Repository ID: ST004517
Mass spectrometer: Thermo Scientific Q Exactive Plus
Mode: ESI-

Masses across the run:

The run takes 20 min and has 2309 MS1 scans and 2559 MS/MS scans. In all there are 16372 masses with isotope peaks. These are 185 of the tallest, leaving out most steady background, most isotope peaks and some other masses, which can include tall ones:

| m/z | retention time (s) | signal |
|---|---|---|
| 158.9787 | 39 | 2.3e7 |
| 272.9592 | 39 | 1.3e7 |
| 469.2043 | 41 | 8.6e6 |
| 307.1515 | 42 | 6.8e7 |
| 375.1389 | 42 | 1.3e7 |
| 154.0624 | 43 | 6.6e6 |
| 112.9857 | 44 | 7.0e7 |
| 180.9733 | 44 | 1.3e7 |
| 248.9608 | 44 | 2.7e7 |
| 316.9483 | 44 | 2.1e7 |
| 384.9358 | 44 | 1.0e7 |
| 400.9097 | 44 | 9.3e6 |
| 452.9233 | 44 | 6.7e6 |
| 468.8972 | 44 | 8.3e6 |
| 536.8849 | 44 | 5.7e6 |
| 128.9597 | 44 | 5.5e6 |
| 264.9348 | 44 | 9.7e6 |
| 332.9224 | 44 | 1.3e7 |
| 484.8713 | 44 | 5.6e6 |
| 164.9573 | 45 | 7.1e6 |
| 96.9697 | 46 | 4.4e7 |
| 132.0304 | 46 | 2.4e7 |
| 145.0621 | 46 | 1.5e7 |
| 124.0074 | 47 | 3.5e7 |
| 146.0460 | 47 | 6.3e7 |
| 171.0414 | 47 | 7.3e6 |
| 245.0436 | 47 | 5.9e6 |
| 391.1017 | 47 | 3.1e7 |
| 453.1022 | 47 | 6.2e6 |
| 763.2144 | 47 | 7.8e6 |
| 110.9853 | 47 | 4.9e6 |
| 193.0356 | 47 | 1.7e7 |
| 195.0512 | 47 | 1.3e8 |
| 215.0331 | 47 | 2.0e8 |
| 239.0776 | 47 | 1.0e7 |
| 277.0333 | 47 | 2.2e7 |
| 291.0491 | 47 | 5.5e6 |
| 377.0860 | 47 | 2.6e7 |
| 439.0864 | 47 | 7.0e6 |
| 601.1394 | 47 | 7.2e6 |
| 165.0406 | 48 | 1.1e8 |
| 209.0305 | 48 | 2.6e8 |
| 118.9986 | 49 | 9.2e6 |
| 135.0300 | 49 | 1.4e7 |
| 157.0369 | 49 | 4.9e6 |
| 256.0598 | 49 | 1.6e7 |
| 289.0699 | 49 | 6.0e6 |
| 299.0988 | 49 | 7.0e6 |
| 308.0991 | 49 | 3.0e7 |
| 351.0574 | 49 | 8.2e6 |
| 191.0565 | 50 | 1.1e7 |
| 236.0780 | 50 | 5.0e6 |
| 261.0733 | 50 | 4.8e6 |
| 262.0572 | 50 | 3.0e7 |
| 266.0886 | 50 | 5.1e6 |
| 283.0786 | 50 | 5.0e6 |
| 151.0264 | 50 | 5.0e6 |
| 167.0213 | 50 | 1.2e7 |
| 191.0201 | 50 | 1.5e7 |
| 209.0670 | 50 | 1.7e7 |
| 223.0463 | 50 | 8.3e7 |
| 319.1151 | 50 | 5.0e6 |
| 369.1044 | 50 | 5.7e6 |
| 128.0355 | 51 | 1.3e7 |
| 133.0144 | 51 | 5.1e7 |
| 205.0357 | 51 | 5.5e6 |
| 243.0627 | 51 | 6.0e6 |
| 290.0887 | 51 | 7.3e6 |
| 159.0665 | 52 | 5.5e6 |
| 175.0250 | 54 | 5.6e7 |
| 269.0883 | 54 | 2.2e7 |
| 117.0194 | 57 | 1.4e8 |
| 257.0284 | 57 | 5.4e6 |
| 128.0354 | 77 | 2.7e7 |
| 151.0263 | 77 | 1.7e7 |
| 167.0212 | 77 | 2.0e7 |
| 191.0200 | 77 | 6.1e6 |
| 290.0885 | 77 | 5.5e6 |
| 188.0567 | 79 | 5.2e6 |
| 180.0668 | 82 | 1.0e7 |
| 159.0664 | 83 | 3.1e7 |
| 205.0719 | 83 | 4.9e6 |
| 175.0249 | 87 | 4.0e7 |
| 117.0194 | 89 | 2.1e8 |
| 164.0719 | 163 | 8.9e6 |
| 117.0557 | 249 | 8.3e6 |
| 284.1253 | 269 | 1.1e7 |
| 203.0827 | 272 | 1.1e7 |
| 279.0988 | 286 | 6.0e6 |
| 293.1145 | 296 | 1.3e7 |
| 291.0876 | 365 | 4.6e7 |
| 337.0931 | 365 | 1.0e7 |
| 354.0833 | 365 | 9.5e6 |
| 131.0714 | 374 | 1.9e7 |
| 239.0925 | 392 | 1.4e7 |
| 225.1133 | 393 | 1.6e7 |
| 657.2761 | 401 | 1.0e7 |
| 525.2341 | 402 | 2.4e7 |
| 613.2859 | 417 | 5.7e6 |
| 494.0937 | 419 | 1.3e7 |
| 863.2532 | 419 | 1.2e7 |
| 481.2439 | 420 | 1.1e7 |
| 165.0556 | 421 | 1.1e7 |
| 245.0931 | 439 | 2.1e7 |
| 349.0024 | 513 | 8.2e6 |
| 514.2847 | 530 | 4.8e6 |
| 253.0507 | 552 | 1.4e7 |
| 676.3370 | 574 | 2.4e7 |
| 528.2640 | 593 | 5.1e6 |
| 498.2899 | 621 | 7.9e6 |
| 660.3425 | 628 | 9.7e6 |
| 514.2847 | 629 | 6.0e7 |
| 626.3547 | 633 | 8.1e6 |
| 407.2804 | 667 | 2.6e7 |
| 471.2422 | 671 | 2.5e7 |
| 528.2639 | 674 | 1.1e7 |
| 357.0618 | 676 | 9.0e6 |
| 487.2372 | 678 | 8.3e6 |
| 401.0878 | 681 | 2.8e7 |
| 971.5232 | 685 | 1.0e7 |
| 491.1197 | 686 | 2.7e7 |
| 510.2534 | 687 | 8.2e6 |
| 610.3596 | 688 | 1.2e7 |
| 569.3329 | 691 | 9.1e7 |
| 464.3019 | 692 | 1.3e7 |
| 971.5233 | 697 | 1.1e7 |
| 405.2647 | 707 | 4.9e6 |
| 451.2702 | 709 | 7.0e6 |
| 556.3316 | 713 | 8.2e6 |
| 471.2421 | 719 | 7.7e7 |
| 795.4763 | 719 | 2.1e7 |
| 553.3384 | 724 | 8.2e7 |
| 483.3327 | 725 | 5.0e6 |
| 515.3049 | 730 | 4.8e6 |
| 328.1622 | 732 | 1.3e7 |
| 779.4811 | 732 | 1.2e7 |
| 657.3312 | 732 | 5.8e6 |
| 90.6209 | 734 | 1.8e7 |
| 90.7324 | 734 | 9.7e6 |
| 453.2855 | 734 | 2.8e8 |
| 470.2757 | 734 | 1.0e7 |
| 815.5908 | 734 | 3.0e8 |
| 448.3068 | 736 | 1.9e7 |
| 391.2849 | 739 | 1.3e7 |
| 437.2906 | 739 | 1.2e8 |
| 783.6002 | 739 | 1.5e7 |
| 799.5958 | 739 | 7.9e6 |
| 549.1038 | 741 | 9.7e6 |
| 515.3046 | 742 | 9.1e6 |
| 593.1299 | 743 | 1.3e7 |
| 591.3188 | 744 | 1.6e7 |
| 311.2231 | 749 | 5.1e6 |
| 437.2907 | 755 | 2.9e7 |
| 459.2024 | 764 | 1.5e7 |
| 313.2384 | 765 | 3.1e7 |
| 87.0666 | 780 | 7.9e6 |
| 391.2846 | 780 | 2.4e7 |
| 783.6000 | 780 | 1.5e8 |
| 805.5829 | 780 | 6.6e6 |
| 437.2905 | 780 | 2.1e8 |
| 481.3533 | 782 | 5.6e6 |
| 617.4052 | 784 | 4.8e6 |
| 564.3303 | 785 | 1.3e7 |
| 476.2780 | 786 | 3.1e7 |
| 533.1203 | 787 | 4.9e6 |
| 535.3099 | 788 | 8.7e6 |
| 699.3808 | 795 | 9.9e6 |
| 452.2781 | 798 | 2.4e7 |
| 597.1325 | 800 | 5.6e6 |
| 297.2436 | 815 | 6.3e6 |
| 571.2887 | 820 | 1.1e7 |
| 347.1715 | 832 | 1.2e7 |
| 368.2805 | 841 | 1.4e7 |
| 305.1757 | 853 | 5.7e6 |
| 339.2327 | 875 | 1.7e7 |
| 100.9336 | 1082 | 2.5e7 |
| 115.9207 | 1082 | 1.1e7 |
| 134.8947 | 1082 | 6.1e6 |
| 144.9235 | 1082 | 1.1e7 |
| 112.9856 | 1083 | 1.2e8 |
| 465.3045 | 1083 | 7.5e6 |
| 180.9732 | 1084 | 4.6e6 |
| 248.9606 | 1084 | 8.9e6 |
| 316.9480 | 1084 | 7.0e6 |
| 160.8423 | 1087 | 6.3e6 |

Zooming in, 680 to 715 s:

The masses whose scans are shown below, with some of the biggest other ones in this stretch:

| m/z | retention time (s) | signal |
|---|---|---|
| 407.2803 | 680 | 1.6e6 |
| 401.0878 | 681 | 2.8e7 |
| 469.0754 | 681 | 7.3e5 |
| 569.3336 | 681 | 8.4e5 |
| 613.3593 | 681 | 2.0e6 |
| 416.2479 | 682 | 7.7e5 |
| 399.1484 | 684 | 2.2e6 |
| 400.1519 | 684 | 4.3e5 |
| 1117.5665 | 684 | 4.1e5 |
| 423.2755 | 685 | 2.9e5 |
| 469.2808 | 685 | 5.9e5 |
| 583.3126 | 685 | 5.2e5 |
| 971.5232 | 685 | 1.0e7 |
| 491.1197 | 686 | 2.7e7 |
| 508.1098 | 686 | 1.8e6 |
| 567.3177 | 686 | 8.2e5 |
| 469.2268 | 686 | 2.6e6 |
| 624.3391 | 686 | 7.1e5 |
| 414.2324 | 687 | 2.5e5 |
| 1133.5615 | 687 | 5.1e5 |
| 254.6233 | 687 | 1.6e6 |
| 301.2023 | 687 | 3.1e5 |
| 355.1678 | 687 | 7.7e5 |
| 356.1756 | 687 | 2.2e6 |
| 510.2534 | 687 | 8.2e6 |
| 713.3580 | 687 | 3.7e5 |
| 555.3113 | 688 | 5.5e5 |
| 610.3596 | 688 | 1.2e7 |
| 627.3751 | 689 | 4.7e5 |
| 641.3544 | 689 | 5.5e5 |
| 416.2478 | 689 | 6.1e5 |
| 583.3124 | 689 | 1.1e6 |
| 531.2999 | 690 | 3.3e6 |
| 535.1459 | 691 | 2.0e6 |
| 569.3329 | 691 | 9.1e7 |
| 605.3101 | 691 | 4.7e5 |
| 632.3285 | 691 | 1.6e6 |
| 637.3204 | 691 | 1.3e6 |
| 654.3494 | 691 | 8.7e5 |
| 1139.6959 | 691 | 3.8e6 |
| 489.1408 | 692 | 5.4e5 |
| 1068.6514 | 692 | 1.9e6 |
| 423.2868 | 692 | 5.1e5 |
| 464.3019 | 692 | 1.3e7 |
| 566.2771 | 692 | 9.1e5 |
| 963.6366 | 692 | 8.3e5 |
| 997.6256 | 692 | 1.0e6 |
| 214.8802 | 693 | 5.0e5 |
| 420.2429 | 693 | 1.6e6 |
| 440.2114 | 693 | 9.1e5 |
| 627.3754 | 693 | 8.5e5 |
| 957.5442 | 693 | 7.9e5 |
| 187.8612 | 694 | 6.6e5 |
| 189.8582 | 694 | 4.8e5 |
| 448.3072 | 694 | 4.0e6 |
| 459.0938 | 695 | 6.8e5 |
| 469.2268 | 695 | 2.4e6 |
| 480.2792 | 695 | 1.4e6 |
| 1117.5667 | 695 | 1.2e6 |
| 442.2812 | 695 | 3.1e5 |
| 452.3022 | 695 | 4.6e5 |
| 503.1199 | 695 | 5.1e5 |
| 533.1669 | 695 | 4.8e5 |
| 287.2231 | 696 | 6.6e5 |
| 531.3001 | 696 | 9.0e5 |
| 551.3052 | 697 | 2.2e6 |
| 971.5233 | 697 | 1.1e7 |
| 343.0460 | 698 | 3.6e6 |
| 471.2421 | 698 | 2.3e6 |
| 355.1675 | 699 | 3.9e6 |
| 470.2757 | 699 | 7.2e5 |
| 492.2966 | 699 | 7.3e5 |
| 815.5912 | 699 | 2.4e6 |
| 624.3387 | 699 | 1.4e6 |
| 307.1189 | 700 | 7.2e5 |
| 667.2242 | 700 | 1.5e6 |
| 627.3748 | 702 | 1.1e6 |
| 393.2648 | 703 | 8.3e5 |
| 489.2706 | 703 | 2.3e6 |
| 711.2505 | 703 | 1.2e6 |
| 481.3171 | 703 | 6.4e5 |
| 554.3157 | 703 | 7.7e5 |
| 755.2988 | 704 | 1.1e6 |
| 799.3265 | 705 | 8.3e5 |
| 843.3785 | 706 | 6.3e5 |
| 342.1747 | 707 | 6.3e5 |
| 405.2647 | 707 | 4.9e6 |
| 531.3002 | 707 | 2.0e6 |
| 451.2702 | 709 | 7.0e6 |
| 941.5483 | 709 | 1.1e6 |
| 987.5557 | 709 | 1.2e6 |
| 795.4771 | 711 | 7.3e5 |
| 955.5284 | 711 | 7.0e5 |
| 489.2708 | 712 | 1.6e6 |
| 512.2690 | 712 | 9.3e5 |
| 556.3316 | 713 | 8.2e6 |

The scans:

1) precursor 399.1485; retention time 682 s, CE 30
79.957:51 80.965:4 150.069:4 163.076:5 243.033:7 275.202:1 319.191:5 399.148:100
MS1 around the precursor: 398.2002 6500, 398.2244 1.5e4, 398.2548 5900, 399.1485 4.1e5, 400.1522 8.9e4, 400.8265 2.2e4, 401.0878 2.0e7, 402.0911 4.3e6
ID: C19H27O7S-; most likely C19H28O7S as [M-H]-. No structure assigned. Confidence 0.98. Likely class: Benzopyrans.
Peak assignments:
- 399.148 precursor
- 319.191 C19H27O4-
- 243.033 C10H11O5S-
- 163.076 C10H11O2-
- 80.965 HO3S-
Chance of each structure for C19H28O7S [M-H]-:
- Cc1c(C)c2c(c(C)c1OS(=O)(=O)O)CCC(C)(CCCC(C)C(=O)O)O2 (in silico) (0.23)
- not listed (0.77)

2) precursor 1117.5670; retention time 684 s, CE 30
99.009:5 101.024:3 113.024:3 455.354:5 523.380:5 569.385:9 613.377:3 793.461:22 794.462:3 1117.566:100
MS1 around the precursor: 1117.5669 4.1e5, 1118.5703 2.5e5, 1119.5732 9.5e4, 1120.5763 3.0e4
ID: Neutral losses: C12H20O10 to 793.461. No formula scored well. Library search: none.

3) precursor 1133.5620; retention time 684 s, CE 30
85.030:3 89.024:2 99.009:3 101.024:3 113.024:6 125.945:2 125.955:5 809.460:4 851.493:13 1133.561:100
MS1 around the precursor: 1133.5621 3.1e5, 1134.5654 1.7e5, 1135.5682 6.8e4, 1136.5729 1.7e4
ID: No formula scored well. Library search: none.

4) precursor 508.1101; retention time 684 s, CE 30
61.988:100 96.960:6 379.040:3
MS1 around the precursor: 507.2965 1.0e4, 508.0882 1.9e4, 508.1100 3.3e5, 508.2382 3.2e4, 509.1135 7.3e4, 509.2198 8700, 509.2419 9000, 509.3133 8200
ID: No formula scored well. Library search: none.

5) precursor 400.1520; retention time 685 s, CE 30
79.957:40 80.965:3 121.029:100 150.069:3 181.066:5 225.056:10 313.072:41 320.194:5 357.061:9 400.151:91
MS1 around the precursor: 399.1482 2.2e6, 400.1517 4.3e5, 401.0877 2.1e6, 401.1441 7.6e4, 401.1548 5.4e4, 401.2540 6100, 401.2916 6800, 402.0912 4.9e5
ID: C19H27O7S-; most likely C19H28O7S as [M-H]-. No structure assigned. Confidence 0.92. Likely class: Benzopyrans. What was isolated is the M+1 isotope of that ion.

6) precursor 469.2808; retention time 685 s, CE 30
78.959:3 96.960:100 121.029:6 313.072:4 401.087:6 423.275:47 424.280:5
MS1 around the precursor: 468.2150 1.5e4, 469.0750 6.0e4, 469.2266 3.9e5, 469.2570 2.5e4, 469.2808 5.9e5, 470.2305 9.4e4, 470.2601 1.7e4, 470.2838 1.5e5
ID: Ion formula probably C25H41O8-.

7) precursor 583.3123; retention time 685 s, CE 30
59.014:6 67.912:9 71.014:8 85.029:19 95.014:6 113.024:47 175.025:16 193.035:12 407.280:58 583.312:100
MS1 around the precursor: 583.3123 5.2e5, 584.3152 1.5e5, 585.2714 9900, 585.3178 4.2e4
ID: The ion is C30H47O11-. Confidence 0.99. Likely class: Steroids and steroid derivatives.
Peak assignments:
- 583.312 precursor
- 407.280 C24H39O5-
- 193.035 C6H9O7-
- 175.025 C6H7O6-
- 113.024 C5H5O3-
- 95.014 C5H3O2-
- 85.029 C4H5O2-
- 71.014 C3H3O2-
- 59.014 C2H3O2-

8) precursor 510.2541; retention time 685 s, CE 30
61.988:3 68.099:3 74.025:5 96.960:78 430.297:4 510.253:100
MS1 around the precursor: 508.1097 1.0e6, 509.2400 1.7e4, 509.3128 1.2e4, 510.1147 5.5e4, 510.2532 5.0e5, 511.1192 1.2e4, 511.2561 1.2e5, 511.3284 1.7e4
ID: C26H40NO7S-; most likely C26H41NO7S as [M-H]-. No structure assigned. Confidence 0.99. Likely class: Steroids and steroid derivatives.
Peak assignments:
- 510.253 precursor
- 430.297 C26H40NO4-
- 96.960 HO4S-
- 74.025 C2H4NO2-
Chance of each structure for C26H41NO7S [M-H]-:
- CC(CCC(=O)NCC(=O)O)C1CCC2C3CC=C4CC(OS(=O)(=O)O)CCC4(C)C3CCC12C (0.49)
- not listed (0.51)

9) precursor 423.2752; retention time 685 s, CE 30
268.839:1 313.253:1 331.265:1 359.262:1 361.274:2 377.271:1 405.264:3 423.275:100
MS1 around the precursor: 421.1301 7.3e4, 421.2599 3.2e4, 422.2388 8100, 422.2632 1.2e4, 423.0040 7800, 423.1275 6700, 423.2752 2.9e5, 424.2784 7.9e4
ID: The ion is C24H39O6-. Confidence 1.00. Likely class: Steroids and steroid derivatives.
Peak assignments:
- 423.275 precursor
- 405.264 C24H37O5-
- 361.274 C23H37O3-
- 313.253 C22H33O-

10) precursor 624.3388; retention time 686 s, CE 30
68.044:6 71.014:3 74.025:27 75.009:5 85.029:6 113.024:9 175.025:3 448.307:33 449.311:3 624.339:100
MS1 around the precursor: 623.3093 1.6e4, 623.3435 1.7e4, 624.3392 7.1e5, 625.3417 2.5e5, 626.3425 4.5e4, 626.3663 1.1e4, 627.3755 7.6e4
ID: C32H50NO11-; most likely C32H51NO11 as [M-H]-. No structure assigned. Confidence 0.97. Likely class: Steroids and steroid derivatives.
Peak assignments:
- 624.339 precursor
- 448.307 C26H42NO5-
- 175.025 C6H7O6-
- 113.024 C5H5O3-
- 85.029 C4H5O2-
- 75.009 C2H3O3-
- 74.025 C2H4NO2-
- 71.014 C3H3O2-
Chance of each structure for C32H51NO11 [M-H]-:
- Glycochenodeoxycholic acid 3-glucuronide, CC(CCC(=O)NCC(=O)O)C1CCC2C3C(O)CC4CC(OC5OC(C(=O)O)C(O)C(O)C5O)CCC4(C)C3CCC12C (0.18)
- CC(CCC(=O)NCC(=O)O)C1CCC2C3CCC4CC(OC5OC(C(=O)O)C(O)C(O)C5O)CCC4(C)C3CC(O)C12C (in silico) (0.04)
- not listed (0.78)

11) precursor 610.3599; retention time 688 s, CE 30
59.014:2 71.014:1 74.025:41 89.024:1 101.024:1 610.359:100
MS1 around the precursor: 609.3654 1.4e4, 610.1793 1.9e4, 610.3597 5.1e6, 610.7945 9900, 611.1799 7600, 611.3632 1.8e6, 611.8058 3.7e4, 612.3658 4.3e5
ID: The ion is C32H52NO10-. Confidence 0.99. Likely class: Steroids and steroid derivatives.
Peak assignments:
- 610.359 precursor
- 74.025 C2H4NO2-
- 59.014 C2H3O2-

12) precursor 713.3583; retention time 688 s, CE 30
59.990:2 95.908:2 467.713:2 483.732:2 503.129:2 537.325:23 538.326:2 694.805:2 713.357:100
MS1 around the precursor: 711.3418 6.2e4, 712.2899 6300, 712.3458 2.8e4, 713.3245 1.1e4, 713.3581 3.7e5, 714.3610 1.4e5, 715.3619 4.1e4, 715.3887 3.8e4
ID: Neutral losses: C6H8O6 to 537.325. Formula candidates: C38H54N2O9P-, score 0.10. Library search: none.

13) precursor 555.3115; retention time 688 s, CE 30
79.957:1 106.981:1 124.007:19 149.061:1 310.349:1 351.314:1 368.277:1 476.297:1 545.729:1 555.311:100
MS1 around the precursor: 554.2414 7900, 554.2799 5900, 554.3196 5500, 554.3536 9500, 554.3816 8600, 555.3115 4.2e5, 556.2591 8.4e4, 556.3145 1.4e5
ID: [M-H]- of C28H48N2O7S; a weak lead is CC(CCC(=O)NCC(=O)NCCS(=O)(=O)O)C1CCC2C3CCC4CC(O)CCC4(C)C3CC(O)C12C or something close to it. Confidence 0.61.
Peak assignments:
- 555.311 precursor
- 149.061 C9H9O2-
- 124.007 C2H6NO3S-
- 106.981 C2H3O3S-
Chance of each structure for C28H48N2O7S [M-H]-:
- CC(CCC(=O)NCC(=O)NCCS(=O)(=O)O)C1CCC2C3CCC4CC(O)CCC4(C)C3CC(O)C12C (0.32)
- not listed (0.68)

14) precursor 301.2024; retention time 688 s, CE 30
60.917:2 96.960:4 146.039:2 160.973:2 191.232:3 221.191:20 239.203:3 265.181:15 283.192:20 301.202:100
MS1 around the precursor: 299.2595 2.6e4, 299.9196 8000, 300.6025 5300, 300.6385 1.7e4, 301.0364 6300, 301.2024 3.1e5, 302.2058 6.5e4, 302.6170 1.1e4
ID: [M-H]- of C16H30O5; a weak lead is xi-8-Hydroxyhexadecanedioic acid, O=C(O)CCCCCCCC(O)CCCCCCC(=O)O or something close to it. Confidence 0.51. Likely class: Fatty Acyls.
Peak assignments:
- 301.202 precursor
- 283.192 C16H27O4-
- 265.181 C16H25O3-
- 221.191 C15H25O-
Chance of each structure for C16H30O5 [M-H]-:
- xi-8-Hydroxyhexadecanedioic acid, O=C(O)CCCCCCCC(O)CCCCCCC(=O)O (0.34)
- xi-7-Hydroxyhexadecanedioic acid, O=C(O)CCCCCCCCC(O)CCCCCC(=O)O (0.08)
- 5-hydroxyhexadecanedioic acid, O=C(O)CCCCCCCCCCC(O)CCCC(=O)O (0.05)
- not listed (0.53)

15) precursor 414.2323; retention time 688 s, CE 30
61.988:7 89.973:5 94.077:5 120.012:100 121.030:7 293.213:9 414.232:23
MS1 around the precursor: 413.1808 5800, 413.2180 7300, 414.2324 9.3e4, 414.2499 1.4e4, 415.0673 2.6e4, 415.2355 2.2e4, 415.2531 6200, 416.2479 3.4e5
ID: C21H36NO5S-; most likely C21H37NO5S as [M-H]-. No structure assigned. Confidence 0.96.
Peak assignments:
- 414.232 precursor
- 121.030 C7H5O2-
- 120.012 C3H6NO2S-

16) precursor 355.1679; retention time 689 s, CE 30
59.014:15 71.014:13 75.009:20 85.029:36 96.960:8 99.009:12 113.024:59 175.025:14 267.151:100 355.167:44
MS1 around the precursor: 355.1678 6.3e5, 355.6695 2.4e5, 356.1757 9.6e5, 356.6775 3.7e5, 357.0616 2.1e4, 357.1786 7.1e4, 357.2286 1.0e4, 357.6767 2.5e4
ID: Formula candidates: C18H28O5P-, score 0.11. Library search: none.

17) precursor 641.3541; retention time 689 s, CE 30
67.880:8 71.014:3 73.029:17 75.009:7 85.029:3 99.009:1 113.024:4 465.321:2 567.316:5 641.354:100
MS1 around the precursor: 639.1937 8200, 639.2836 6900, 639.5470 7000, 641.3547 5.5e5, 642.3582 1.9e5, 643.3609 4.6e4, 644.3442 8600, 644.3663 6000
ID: Ion formula probably C33H53O12-. Confidence 0.65.
Peak assignments:
- 641.354 precursor
- 567.316 C30H47O10-
- 465.321 C27H45O6-
- 113.024 C5H5O3-
- 99.009 C4H3O3-
- 85.029 C4H5O2-
- 75.009 C2H3O3-
- 73.029 C3H5O2-
- 71.014 C3H3O2-

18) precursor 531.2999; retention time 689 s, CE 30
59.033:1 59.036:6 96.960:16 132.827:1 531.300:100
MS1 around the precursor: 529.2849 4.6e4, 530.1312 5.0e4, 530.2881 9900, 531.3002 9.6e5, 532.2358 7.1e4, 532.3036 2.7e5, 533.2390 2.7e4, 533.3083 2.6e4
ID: C27H47O8S-; most likely C27H48O8S as [M-H]-. No structure assigned. Confidence 0.95. Likely class: Steroids and steroid derivatives.
Peak assignments:
- 531.300 precursor
- 96.960 HO4S-
Chance of each structure for C27H48O8S [M-H]-:
- CC(C)C(O)CCC(C)C1CC(OS(=O)(=O)O)C2C3CC(O)C4(O)CC(O)CCC4(C)C3CCC12C (0.15)
- 5b-Cyprinol sulfate, CC(CCCC(CO)COS(=O)(=O)O)C1CCC2C3C(O)CC4CC(O)CCC4(C)C3CC(O)C12C (0.09)
- CC(C)CCCC(C)C1C(OS(=O)(=O)O)C(O)C2C3CC(O)C4(O)CC(O)CCC4(C)C3CCC21C (0.07)
- CC(CCCC(C)C1CC(O)C2C3CC(O)C4(O)CC(O)CCC4(C)C3CCC12C)COS(=O)(=O)O (0.04)
- CC(CO)CCCC(C)C1CC(OS(=O)(=O)O)C2C3CC(O)C4(O)CC(O)CCC4(C)C3CCC12C (0.04)
- not listed (0.61)

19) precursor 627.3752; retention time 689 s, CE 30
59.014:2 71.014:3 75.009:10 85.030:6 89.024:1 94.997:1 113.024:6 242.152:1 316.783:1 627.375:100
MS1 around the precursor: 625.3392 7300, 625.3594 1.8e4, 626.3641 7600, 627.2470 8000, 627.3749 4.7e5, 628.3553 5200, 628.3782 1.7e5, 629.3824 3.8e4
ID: C33H55O11-; most likely C33H56O11 as [M-H]-. No structure assigned. Confidence 0.86. Likely class: Steroids and steroid derivatives.
Peak assignments:
- 627.375 precursor
- 113.024 C5H5O3-
- 89.024 C3H5O3-
- 85.030 C4H5O2-
- 75.009 C2H3O3-
- 71.014 C3H3O2-
- 59.014 C2H3O2-

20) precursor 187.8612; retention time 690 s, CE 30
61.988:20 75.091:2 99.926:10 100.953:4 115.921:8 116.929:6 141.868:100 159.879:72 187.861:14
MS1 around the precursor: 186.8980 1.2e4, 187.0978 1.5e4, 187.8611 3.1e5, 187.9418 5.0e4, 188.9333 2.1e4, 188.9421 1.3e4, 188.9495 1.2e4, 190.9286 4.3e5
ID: Reads as inorganic or metal-containing ion. Confidence 0.80.

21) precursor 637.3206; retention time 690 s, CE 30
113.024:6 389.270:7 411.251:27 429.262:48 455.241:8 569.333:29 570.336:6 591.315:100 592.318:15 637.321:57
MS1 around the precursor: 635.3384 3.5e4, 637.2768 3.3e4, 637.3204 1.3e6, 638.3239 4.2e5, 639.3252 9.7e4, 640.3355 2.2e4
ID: The ion is C31H50NaO12-. This ion alone may not settle the call. Confidence 0.94.
Peak assignments:
- 637.321 precursor
- 591.315 C30H48NaO10-
- 569.333 C30H49O10-
- 455.241 C25H36NaO6-
- 429.262 C24H38NaO5-
- 411.251 C24H36NaO4-
- 389.270 C24H37O4-
- 113.024 C5H5O3-

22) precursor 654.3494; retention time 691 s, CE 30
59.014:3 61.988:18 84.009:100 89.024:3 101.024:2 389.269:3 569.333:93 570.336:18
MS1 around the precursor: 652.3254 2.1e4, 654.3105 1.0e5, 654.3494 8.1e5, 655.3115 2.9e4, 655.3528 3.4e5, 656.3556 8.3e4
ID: Formula candidates: C37H52NO7S-, score 0.10. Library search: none.

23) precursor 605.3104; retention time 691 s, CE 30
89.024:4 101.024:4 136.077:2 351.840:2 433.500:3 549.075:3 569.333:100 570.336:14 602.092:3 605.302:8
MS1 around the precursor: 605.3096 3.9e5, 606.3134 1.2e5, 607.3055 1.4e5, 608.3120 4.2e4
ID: C30H50ClO10-; most likely C30H50O10 as [M+Cl]-. No structure assigned. This ion alone may not settle the call. Confidence 0.91.
Peak assignments:
- 569.333 C30H49O10-

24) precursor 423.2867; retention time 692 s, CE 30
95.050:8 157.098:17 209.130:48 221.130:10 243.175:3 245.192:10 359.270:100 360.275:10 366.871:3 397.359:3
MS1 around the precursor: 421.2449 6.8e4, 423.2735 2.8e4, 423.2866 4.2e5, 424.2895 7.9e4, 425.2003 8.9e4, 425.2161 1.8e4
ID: Precursor ion composition C23H39N2O5-; no structure assigned.
Peak assignments:
- 359.270 C22H35N2O2-
- 245.192 C17H25O-
- 221.130 C12H17N2O2-
- 209.130 C11H17N2O2-
- 157.098 C7H13N2O2-
- 95.050 C6H7O-

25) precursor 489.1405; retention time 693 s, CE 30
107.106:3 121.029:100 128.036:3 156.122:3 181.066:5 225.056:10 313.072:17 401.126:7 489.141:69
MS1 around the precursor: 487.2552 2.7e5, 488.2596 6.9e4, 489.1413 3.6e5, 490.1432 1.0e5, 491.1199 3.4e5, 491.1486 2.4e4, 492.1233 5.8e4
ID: The ion is C24H25O11-. Confidence 0.97.
Peak assignments:
- 489.141 precursor
- 313.072 C17H13O6-
- 225.056 C14H9O3-
- 181.066 C13H9O-
- 121.029 C7H5O2-
Chance of each structure for C24H26O11 [M-H]-:
- O=C(OCCO)c1ccc(C(=O)OCCOC(=O)c2ccc(C(=O)OCCOCCO)cc2)cc1 (0.13)
- not listed (0.87)

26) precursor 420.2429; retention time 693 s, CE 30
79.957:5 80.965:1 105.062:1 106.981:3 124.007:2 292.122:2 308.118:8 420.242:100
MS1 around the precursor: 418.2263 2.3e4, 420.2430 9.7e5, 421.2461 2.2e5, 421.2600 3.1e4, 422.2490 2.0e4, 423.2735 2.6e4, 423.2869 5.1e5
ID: A weak lead: FA 18:1;O2 amide of taurine, C20H39NO6S, [M-H]-. Confidence 0.71.
Peak assignments:
- 420.242 precursor
- 308.118 C12H22NO6S-
- 292.122 C12H22NO5S-
- 124.007 C2H6NO3S-
- 106.981 C2H3O3S-
- 80.965 HO3S-

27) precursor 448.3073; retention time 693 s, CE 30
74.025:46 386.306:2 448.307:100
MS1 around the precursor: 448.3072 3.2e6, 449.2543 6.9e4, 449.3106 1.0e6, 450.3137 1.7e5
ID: [M-H]- of C26H43NO5: Glycoursodeoxycholic acid, CC(CCC(=O)NCC(=O)O)C1CCC2C3C(O)CC4CC(O)CCC4(C)C3CCC12C, or an isomer much like it. Confidence 0.95. Likely class: Steroids and steroid derivatives.
Peak assignments:
- 448.307 precursor
- 386.306 C25H40NO2-
- 74.025 C2H4NO2-

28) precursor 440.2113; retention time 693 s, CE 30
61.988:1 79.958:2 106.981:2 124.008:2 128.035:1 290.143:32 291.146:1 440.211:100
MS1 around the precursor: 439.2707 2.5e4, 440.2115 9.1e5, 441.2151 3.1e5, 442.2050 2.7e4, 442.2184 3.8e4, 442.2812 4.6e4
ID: Formula candidates: C22H34NO6S-, score 0.70. If right, neutral C22H35NO6S, [M-H]-. Assuming C22H34NO6S-: fragments: 290.143 C13H24NO4S-, 124.008 C2H6NO3S-, 106.981 C2H3O3S-. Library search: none.

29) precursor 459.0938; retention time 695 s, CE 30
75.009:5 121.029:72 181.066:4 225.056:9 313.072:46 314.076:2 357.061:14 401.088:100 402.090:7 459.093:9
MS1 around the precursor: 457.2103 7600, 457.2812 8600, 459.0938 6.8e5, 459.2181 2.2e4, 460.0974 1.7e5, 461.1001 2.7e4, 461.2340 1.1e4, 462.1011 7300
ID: C22H19O11-; most likely C22H20O11 as [M-H]-. No structure assigned. Confidence 0.92.
Peak assignments:
- 459.093 precursor
- 401.088 C20H17O9-
- 357.061 C18H13O8-
- 313.072 C17H13O6-
- 225.056 C14H9O3-
- 121.029 C7H5O2-
- 75.009 C2H3O3-

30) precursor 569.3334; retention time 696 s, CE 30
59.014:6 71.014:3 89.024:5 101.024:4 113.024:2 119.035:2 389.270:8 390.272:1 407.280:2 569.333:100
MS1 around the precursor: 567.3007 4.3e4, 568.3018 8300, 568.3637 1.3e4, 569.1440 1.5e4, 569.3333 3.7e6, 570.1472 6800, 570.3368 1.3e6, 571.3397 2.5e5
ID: Elutes with scan 23, and the two masses fit one molecule, C30H50O10, as [M+Cl]- there and [M-H]- here. That would make the ion C30H49O10-.
Peak assignments:
- 569.333 precursor
- 407.280 C24H39O5-
- 389.270 C24H37O4-
- 119.035 C4H7O4-
- 113.024 C5H5O3-
- 101.024 C4H5O3-
- 89.024 C3H5O3-
- 71.014 C3H3O2-
- 59.014 C2H3O2-

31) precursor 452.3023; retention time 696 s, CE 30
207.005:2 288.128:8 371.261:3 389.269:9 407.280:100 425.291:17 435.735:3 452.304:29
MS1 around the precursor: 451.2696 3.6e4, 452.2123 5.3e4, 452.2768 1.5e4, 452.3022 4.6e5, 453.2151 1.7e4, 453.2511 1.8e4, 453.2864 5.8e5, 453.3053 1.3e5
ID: Ion C25H42NO6-; neutral C25H43NO6, RDBE 5; structure open.
Peak assignments:
- 452.304 precursor
- 425.291 C24H41O6-
- 407.280 C24H39O5-
- 389.269 C24H37O4-

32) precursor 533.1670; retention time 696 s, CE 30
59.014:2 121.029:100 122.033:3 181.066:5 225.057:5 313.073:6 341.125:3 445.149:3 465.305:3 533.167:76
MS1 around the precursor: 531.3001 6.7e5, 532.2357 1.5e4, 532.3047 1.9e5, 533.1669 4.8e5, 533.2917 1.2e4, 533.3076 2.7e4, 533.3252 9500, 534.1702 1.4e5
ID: The ion is C26H29O12-. Confidence 1.00.
Peak assignments:
- 533.167 precursor
- 181.066 C13H9O-
- 121.029 C7H5O2-

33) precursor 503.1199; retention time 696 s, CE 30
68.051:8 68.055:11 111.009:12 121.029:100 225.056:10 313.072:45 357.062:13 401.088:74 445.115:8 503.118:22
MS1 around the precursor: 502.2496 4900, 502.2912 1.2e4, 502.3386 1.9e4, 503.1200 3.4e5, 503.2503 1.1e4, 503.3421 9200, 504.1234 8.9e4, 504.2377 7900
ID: The ion is C24H23O12-. Confidence 0.97.
Peak assignments:
- 503.118 precursor
- 445.115 C22H21O10-
- 401.088 C20H17O9-
- 357.062 C18H13O8-
- 313.072 C17H13O6-
- 225.056 C14H9O3-
- 121.029 C7H5O2-
- 111.009 C5H3O3-

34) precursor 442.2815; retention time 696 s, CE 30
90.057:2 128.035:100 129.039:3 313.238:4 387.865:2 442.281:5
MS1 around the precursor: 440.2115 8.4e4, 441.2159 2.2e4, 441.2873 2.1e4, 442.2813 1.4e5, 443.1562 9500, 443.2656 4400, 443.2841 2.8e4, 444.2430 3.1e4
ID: Ion formula probably C23H40NO7-. Confidence 0.81. Likely class: Carboxylic acids and derivatives.
Peak assignments:
- 442.281 precursor
- 128.035 C5H6NO3-

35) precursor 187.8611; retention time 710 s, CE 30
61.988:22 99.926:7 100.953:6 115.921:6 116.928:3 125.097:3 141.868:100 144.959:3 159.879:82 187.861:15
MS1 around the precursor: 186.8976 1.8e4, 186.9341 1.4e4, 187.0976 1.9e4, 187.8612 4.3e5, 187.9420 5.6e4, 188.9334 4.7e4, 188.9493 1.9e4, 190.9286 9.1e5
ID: Reads as inorganic or metal-containing ion. Confidence 0.80.

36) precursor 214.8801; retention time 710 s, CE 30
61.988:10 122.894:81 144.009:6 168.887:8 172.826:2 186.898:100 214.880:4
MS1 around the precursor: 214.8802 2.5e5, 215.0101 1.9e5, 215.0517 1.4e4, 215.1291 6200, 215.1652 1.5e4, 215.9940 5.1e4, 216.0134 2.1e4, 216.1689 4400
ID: Reads as inorganic or metal-containing ion. Confidence 0.80.

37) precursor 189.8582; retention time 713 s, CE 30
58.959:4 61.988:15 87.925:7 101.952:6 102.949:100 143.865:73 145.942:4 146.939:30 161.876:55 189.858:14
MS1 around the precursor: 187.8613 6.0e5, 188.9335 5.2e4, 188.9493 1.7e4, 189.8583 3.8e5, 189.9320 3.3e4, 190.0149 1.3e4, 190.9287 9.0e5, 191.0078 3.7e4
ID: Reads as inorganic or metal-containing ion. Confidence 0.80.

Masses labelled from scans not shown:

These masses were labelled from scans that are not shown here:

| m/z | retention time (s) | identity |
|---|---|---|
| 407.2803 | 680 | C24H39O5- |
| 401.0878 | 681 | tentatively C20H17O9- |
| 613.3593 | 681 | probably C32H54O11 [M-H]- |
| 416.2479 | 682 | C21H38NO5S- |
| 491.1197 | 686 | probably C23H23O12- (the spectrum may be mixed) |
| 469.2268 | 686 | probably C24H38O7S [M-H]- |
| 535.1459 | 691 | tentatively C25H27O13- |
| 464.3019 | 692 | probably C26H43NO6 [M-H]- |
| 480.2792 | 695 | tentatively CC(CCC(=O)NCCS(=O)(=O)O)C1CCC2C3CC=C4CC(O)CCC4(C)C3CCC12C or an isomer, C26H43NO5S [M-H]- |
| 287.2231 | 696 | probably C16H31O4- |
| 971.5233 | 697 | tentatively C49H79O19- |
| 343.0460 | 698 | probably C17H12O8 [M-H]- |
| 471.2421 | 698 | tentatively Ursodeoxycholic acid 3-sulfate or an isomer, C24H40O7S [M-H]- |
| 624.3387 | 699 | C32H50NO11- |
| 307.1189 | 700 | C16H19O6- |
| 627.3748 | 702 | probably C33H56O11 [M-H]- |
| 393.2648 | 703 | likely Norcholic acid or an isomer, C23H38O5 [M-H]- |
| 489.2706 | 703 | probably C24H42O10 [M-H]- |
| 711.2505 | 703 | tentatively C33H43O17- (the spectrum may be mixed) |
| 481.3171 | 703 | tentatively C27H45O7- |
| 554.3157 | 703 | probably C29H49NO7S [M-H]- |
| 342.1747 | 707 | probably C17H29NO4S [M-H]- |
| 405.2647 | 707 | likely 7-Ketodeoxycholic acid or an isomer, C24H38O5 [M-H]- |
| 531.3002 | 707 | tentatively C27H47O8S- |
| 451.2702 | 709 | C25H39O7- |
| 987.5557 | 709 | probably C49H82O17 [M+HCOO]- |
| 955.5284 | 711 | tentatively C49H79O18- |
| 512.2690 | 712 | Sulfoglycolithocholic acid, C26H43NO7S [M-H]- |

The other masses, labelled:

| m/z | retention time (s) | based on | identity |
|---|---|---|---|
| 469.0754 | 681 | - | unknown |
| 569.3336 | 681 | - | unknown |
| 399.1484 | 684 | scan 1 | probably C19H28O7S [M-H]- |
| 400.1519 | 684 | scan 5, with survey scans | probably an isotope peak of 399.1484 |
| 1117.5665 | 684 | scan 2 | unknown |
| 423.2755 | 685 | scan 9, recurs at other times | C24H39O6- (perhaps background, or a peak's tail) |
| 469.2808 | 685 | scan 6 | tentatively C25H41O8- |
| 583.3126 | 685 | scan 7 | C30H47O11- |
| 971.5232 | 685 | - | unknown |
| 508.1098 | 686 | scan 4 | unknown |
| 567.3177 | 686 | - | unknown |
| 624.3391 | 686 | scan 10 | probably C32H51NO11 [M-H]- |
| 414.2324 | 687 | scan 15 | probably C21H37NO5S [M-H]- |
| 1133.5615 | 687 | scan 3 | unknown |
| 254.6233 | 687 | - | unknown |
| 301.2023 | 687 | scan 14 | tentatively xi-8-Hydroxyhexadecanedioic acid or an isomer, C16H30O5 [M-H]- |
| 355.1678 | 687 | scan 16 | unknown |
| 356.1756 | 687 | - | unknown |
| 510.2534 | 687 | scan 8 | probably C26H41NO7S [M-H]- |
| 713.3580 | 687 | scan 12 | unknown |
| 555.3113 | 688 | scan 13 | tentatively CC(CCC(=O)NCC(=O)NCCS(=O)(=O)O)C1CCC2C3CCC4CC(O)CCC4(C)C3CC(O)C12C or an isomer, C28H48N2O7S [M-H]- |
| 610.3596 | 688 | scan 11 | C32H52NO10- |
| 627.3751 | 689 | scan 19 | probably C33H56O11 [M-H]- |
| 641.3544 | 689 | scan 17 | tentatively C33H53O12- |
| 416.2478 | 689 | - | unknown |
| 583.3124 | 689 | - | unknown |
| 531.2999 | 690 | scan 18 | probably C27H48O8S [M-H]- |
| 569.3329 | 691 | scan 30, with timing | probably [M-H]- of the molecule that gives 605.3101 (C30H50O10) |
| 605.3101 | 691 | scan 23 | probably C30H50O10 [M+Cl]- |
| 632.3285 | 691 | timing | probably [M+NO3]- of the molecule that gives 605.3101 (C30H50O10) |
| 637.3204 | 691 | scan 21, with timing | probably [M-H+HCOONa]- of the molecule that gives 605.3101 (C30H50O10) |
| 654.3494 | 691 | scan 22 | unknown |
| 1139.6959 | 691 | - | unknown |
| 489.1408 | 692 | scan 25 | C24H25O11- |
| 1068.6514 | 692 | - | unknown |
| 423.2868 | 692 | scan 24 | C23H39N2O5- |
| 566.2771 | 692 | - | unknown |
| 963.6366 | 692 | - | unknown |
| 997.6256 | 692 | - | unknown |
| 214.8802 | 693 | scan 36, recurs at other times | probably an inorganic or metal-containing ion (perhaps background, or a peak's tail) |
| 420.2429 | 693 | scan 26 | tentatively FA 18:1;O2 amide of taurine, C20H39NO6S [M-H]- |
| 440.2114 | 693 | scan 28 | unknown |
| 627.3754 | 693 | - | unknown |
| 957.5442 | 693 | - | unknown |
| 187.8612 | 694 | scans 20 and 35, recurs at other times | probably an inorganic or metal-containing ion (perhaps background, or a peak's tail) |
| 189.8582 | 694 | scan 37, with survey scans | probably an isotope peak of 187.8612 |
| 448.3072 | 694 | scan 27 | Glycoursodeoxycholic acid or an isomer, C26H43NO5 [M-H]- |
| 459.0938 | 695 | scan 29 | probably C22H20O11 [M-H]- |
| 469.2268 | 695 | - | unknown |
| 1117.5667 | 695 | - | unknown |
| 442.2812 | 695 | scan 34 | tentatively C23H40NO7- |
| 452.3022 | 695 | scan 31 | C25H42NO6- |
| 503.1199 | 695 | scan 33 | C24H23O12- |
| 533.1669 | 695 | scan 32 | C26H29O12- |
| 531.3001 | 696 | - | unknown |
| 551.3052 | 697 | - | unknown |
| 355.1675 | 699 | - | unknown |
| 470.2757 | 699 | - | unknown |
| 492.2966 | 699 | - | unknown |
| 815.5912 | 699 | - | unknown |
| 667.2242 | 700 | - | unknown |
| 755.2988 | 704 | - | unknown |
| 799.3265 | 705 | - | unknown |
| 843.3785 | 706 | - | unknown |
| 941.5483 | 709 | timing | probably [M-H]- of the molecule that gives 987.5557 (C49H82O17) |
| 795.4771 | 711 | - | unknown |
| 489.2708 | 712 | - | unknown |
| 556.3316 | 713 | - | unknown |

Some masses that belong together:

- At 691 s, 4 masses probably come from one molecule, C30H50O10: 605.3101 [M+Cl]-, 569.3329 [M-H]-, 632.3285 [M+NO3]- and 637.3204 [M-H+HCOONa]-.
- At 709 s, 2 masses probably come from one molecule, C49H82O17: 987.5557 [M+HCOO]- and 941.5483 [M-H]-.